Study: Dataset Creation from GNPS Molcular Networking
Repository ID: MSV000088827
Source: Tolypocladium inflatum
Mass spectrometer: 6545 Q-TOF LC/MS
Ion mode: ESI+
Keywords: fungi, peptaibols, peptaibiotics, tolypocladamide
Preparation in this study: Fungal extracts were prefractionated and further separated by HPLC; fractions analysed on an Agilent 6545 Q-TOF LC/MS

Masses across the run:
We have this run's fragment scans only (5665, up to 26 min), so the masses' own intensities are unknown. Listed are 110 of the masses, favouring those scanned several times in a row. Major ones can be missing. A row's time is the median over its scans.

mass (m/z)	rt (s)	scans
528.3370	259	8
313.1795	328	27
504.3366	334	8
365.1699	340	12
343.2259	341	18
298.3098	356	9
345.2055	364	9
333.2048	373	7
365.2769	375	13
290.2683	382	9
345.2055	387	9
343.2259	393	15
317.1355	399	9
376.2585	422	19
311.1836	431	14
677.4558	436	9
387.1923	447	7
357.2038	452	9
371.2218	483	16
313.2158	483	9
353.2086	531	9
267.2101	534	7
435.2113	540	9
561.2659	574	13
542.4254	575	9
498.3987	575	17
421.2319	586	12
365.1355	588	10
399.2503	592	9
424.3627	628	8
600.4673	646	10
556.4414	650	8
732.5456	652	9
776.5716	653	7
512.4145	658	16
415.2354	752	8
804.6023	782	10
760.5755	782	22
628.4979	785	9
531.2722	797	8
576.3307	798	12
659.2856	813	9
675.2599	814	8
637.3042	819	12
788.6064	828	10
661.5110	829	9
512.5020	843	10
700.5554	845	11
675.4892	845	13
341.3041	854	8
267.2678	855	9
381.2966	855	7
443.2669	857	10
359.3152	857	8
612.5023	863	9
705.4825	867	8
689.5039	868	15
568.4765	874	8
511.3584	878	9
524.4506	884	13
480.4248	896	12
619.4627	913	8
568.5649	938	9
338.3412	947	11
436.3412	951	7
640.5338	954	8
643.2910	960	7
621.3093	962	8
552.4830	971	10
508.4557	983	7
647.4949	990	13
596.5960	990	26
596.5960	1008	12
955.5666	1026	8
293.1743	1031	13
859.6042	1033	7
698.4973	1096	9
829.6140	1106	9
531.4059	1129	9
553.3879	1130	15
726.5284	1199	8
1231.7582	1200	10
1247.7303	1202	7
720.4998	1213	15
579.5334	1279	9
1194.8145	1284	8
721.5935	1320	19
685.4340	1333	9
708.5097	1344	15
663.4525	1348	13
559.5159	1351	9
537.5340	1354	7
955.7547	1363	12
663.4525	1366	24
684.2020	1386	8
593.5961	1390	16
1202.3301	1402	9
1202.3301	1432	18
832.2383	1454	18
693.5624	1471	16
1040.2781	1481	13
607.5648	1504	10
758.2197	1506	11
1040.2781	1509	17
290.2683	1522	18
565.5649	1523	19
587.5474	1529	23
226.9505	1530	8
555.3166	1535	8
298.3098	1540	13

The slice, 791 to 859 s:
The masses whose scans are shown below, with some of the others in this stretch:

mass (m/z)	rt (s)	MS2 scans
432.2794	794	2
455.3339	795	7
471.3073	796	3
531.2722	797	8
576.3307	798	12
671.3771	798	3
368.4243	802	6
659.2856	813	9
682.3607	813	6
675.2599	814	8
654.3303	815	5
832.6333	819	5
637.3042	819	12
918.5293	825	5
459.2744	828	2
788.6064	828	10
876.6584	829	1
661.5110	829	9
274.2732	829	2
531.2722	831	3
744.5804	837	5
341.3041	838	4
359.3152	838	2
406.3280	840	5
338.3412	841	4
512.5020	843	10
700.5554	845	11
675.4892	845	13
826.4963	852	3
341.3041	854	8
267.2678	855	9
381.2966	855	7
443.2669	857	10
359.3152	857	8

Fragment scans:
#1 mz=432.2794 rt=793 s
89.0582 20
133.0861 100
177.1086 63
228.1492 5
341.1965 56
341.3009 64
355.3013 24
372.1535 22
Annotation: Tentative composition C18H42NO10+. The call may need more than this one scan. Much of the strong signal is not assigned to this ion.

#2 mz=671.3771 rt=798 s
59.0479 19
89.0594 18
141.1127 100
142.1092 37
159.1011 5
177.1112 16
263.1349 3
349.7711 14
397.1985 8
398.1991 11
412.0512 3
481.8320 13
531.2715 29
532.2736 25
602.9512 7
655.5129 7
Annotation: By mass alone: 141.1127 C6H13N4+, 89.0594 C4H9O2+. Commonly read as 89.0594 (polyethylene glycol unit), though other structures fit. Formula: undetermined. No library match.

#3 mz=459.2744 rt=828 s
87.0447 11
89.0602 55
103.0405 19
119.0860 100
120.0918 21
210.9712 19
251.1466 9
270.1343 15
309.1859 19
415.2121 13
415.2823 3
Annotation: By mass alone: 119.0860 C9H11+, 89.0602 C4H9O2+, 87.0447 C4H7O2+. Commonly read as 89.0602 (polyethylene glycol unit), though other structures fit. Formula: undetermined. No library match.

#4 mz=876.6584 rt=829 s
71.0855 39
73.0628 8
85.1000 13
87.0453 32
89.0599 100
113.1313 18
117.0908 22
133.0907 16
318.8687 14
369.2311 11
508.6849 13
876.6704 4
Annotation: Tentatively CCCCCCCCCCCCCCCCOCCOCCOCCOCCOCCOCCOCCOCCOCCOCCOCCOCCOCCOCCO or a related isomer (C44H90O15, [M+NH4]+). Class: Organooxygen compounds.
Peaks:
  876.6704 C44H94NO15+ (precursor)
  369.2311 C23H31NO3+•
  117.0908 C6H13O2+
  113.1313 C8H17+
  89.0599 C4H9O2+
  71.0855 C5H11+

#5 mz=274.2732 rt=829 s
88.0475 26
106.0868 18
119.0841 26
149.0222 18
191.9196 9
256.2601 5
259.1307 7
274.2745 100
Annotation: Tentative composition C16H36NO2+.

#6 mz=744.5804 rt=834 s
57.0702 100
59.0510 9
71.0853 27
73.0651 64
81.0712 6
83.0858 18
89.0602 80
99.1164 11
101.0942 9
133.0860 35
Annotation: C38H82NO12+; most likely C38H78O12 as [M+NH4]+. No structure assigned. Class: Organooxygen compounds.
Peaks:
  133.0860 C6H13O3+
  99.1164 C7H15+
  89.0602 C4H9O2+
  83.0858 C6H11+
  73.0651 C4H9O+
  71.0853 C5H11+
  57.0702 C4H9+
Candidates for C38H78O12 [M+NH4]+, with the chance of each:
  CCCCCCCCCCCCOCCOCCOCCOCCOCCOCCOCCOCCOCCOCCOCCOCCCC: 0.48
  CCCCCCCCCCCCCCCCOCCOCCOCCOCCOCCOCCOCCOCCOCCOCCOCCO: 0.14
  none of these: 0.38

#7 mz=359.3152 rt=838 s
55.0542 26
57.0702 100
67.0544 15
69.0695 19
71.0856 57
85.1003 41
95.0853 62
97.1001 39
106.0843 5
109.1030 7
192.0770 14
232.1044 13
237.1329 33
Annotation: [M+H]+ of MG 18:0, C21H42O4.
Peaks:
  97.1001 C7H13+
  95.0853 C7H11+
  85.1003 C6H13+
  71.0856 C5H11+
  69.0695 C5H9+
  67.0544 C5H7+
  57.0702 C4H9+
  55.0542 C4H7+

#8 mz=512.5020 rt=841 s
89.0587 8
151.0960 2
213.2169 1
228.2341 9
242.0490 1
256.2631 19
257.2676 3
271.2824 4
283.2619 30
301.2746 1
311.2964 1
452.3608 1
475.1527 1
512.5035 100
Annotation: Composition C32H66NO3+; not identified further.
Peaks:
  512.5035 C32H66NO3+ (precursor)
  301.2746 C18H37O3+
  283.2619 C18H35O2+
  256.2631 C16H34NO+

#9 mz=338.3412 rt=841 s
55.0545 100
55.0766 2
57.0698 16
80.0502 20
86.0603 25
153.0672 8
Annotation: Composition C22H44NO+; not identified further.
Peaks:
  86.0603 C4H8NO+
  80.0502 C5H6N+
  57.0698 C4H9+
  55.0545 C4H7+

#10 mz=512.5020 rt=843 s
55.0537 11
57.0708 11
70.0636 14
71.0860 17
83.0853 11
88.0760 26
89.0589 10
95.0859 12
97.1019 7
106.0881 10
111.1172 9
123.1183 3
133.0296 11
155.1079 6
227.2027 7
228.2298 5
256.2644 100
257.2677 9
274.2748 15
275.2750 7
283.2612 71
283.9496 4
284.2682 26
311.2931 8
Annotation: Composition C32H66NO3+; not identified further.
Peaks:
  311.2931 C20H39O2+
  283.2612 C18H35O2+
  274.2748 C16H36NO2+
  256.2644 C16H34NO+
  111.1172 C8H15+
  97.1019 C7H13+
  95.0859 C7H11+
  88.0760 C4H10NO+
  83.0853 C6H11+
  71.0860 C5H11+
  57.0708 C4H9+
  55.0537 C4H7+

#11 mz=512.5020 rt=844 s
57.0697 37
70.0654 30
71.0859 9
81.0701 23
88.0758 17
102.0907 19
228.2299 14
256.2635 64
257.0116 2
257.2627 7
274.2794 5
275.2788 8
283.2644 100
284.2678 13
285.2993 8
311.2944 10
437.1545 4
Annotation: Composition C32H66NO3+; not identified further.
Peaks:
  311.2944 C20H39O2+
  283.2644 C18H35O2+
  256.2635 C16H34NO+
  102.0907 C5H12NO+
  88.0758 C4H10NO+
  81.0701 C6H9+
  71.0859 C5H11+
  70.0654 C4H8N+
  57.0697 C4H9+

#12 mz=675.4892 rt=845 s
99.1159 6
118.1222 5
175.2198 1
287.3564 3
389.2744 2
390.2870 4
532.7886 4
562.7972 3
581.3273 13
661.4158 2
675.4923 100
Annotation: By mass alone: 118.1222 C6H16NO+, 99.1159 C7H15+. Formula: undetermined. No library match.

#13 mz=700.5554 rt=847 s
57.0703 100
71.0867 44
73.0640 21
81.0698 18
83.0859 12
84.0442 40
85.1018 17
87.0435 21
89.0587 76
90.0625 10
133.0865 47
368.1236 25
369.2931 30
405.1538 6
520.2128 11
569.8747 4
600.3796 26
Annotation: Composition C36H78NO11+; not identified further. Class: Organooxygen compounds.
Peaks:
  133.0865 C6H13O3+
  89.0587 C4H9O2+
  87.0435 C4H7O2+
  85.1018 C6H13+
  83.0859 C6H11+
  81.0698 C6H9+
  73.0640 C4H9O+
  57.0703 C4H9+

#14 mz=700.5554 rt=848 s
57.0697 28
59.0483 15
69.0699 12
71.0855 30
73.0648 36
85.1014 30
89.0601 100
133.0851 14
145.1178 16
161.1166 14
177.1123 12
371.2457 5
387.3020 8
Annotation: C36H78NO11+; most likely C36H74O11 as [M+NH4]+. No structure assigned. Class: Organooxygen compounds.
Peaks:
  177.1123 C8H17O4+
  161.1166 C8H17O3+
  133.0851 C6H13O3+
  89.0601 C4H9O2+
  85.1014 C6H13+
  73.0648 C4H9O+
  71.0855 C5H11+
  69.0699 C5H9+
  59.0483 C3H7O+
  57.0697 C4H9+
Candidates for C36H74O11 [M+NH4]+, with the chance of each:
  CCCCCCCCCCCCCCCCOCCOCCOCCOCCOCCOCCOCCOCCOCCOCCO: 0.51
  none of these: 0.49

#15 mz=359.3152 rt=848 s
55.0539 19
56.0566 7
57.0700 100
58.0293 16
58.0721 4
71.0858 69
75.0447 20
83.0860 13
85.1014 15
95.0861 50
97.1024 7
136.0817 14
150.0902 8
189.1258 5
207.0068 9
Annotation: [M+H]+ of MG 18:0, C21H42O4.
Peaks:
  95.0861 C7H11+
  85.1014 C6H13+
  83.0860 C6H11+
  75.0447 C3H7O2+
  71.0858 C5H11+
  57.0700 C4H9+
  55.0539 C4H7+

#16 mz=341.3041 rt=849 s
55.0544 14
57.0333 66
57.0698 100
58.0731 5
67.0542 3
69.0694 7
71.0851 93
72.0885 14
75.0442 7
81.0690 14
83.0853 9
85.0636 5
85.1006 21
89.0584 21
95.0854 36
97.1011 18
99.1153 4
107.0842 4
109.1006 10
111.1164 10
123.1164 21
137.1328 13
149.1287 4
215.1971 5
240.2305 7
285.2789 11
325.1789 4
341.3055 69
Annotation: Elutes with scan 15, and together they fit one molecule, C21H42O4, as [M+H]+ there and [M+H-H2O]+ here. The ion is then C21H41O3+.
Peaks:
  341.3055 C21H41O3+ (precursor)
  285.2789 C18H37O2+
  137.1328 C10H17+
  123.1164 C9H15+
  111.1164 C8H15+
  109.1006 C8H13+
  97.1011 C7H13+
  95.0854 C7H11+
  85.1006 C6H13+
  83.0853 C6H11+
  81.0690 C6H9+
  75.0442 C3H7O2+
  71.0851 C5H11+
  69.0694 C5H9+
  57.0698 C4H9+
  57.0333 C3H5O+
  55.0544 C4H7+

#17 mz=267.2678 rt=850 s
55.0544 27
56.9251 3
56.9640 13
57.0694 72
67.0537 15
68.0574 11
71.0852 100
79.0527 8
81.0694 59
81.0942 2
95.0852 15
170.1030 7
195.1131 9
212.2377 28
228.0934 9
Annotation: Composition C18H35O+; not identified further.
Peaks:
  95.0852 C7H11+
  81.0694 C6H9+
  71.0852 C5H11+
  67.0537 C5H7+
  57.0694 C4H9+
  55.0544 C4H7+

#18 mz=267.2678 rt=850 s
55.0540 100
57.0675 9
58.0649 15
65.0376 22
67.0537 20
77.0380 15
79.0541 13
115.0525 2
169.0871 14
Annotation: Composition C18H35O+; not identified further.
Peaks:
  79.0541 C6H7+
  67.0537 C5H7+
  65.0376 C5H5+
  55.0540 C4H7+

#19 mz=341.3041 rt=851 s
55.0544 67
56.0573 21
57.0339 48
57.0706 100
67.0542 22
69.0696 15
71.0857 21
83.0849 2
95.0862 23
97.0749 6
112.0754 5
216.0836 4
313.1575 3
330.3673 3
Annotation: Appears at about the same time as scan 15, and together they fit one molecule, C21H42O4, as [M+H]+ there and [M+H-H2O]+ here. That would make the ion C21H41O3+.
Peaks:
  95.0862 C7H11+
  71.0857 C5H11+
  69.0696 C5H9+
  67.0542 C5H7+
  57.0706 C4H9+
  57.0339 C3H5O+
  55.0544 C4H7+

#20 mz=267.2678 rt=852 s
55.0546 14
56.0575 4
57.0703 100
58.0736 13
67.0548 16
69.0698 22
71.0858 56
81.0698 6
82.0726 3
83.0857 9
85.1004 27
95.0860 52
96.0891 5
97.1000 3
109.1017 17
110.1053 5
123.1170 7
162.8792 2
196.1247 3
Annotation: Composition C18H35O+; not identified further. Class: Fatty Acyls.
Peaks:
  123.1170 C9H15+
  109.1017 C8H13+
  95.0860 C7H11+
  85.1004 C6H13+
  83.0857 C6H11+
  81.0698 C6H9+
  71.0858 C5H11+
  69.0698 C5H9+
  67.0548 C5H7+
  57.0703 C4H9+
  55.0546 C4H7+

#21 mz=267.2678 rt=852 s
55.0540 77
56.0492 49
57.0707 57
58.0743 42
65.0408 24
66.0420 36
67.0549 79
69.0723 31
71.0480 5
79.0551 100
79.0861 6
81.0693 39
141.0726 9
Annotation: Composition C18H35O+; not identified further.
Peaks:
  81.0693 C6H9+
  79.0551 C6H7+
  67.0549 C5H7+
  57.0707 C4H9+
  55.0540 C4H7+

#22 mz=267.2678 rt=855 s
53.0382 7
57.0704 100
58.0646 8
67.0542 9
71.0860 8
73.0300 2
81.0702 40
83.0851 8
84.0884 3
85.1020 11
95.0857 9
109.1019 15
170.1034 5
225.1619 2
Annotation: Composition C18H35O+; not identified further.
Peaks:
  109.1019 C8H13+
  95.0857 C7H11+
  85.1020 C6H13+
  83.0851 C6H11+
  81.0702 C6H9+
  71.0860 C5H11+
  67.0542 C5H7+
  57.0704 C4H9+
  53.0382 C4H5+

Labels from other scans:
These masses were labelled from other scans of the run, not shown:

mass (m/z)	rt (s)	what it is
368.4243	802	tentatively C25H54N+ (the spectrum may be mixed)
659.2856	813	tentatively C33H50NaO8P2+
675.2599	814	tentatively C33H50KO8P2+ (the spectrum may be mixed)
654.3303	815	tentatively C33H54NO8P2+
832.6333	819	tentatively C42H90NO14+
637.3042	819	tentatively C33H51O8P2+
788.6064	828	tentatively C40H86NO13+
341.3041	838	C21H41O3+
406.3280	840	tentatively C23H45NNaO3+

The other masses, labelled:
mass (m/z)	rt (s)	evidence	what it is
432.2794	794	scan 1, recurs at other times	tentatively C18H42NO10+ (the spectrum may be mixed) (perhaps background, or a peak's tail)
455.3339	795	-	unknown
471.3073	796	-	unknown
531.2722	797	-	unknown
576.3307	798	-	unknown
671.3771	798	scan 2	unknown
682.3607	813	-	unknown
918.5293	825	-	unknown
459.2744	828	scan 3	unknown
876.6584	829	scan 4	tentatively CCCCCCCCCCCCCCCCOCCOCCOCCOCCOCCOCCOCCOCCOCCOCCOCCOCCOCCOCCO or an isomer, C44H90O15 [M+NH4]+, usually a lab contaminant
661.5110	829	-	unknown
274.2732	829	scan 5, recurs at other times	tentatively C16H36NO2+ (perhaps background, or a peak's tail)
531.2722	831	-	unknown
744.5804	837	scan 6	probably C38H78O12 [M+NH4]+
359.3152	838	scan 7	MG 18:0, C21H42O4 [M+H]+
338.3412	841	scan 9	C22H44NO+
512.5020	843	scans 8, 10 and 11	C32H66NO3+
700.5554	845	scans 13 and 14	probably C36H74O11 [M+NH4]+
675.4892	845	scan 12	unknown
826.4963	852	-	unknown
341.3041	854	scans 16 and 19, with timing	probably [M+H-H2O]+ of the molecule that gives 359.3152 (MG 18:0)
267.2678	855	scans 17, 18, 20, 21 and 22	C18H35O+
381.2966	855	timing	probably [M+Na]+ of the molecule that gives 359.3152 (MG 18:0)
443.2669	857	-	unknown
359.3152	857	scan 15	MG 18:0, C21H42O4 [M+H]+

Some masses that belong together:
- At 857 s, 3 masses probably come from one molecule, MG 18:0 (C21H42O4): 359.3152 [M+H]+, 381.2966 [M+Na]+ and 341.3041 [M+H-H2O]+.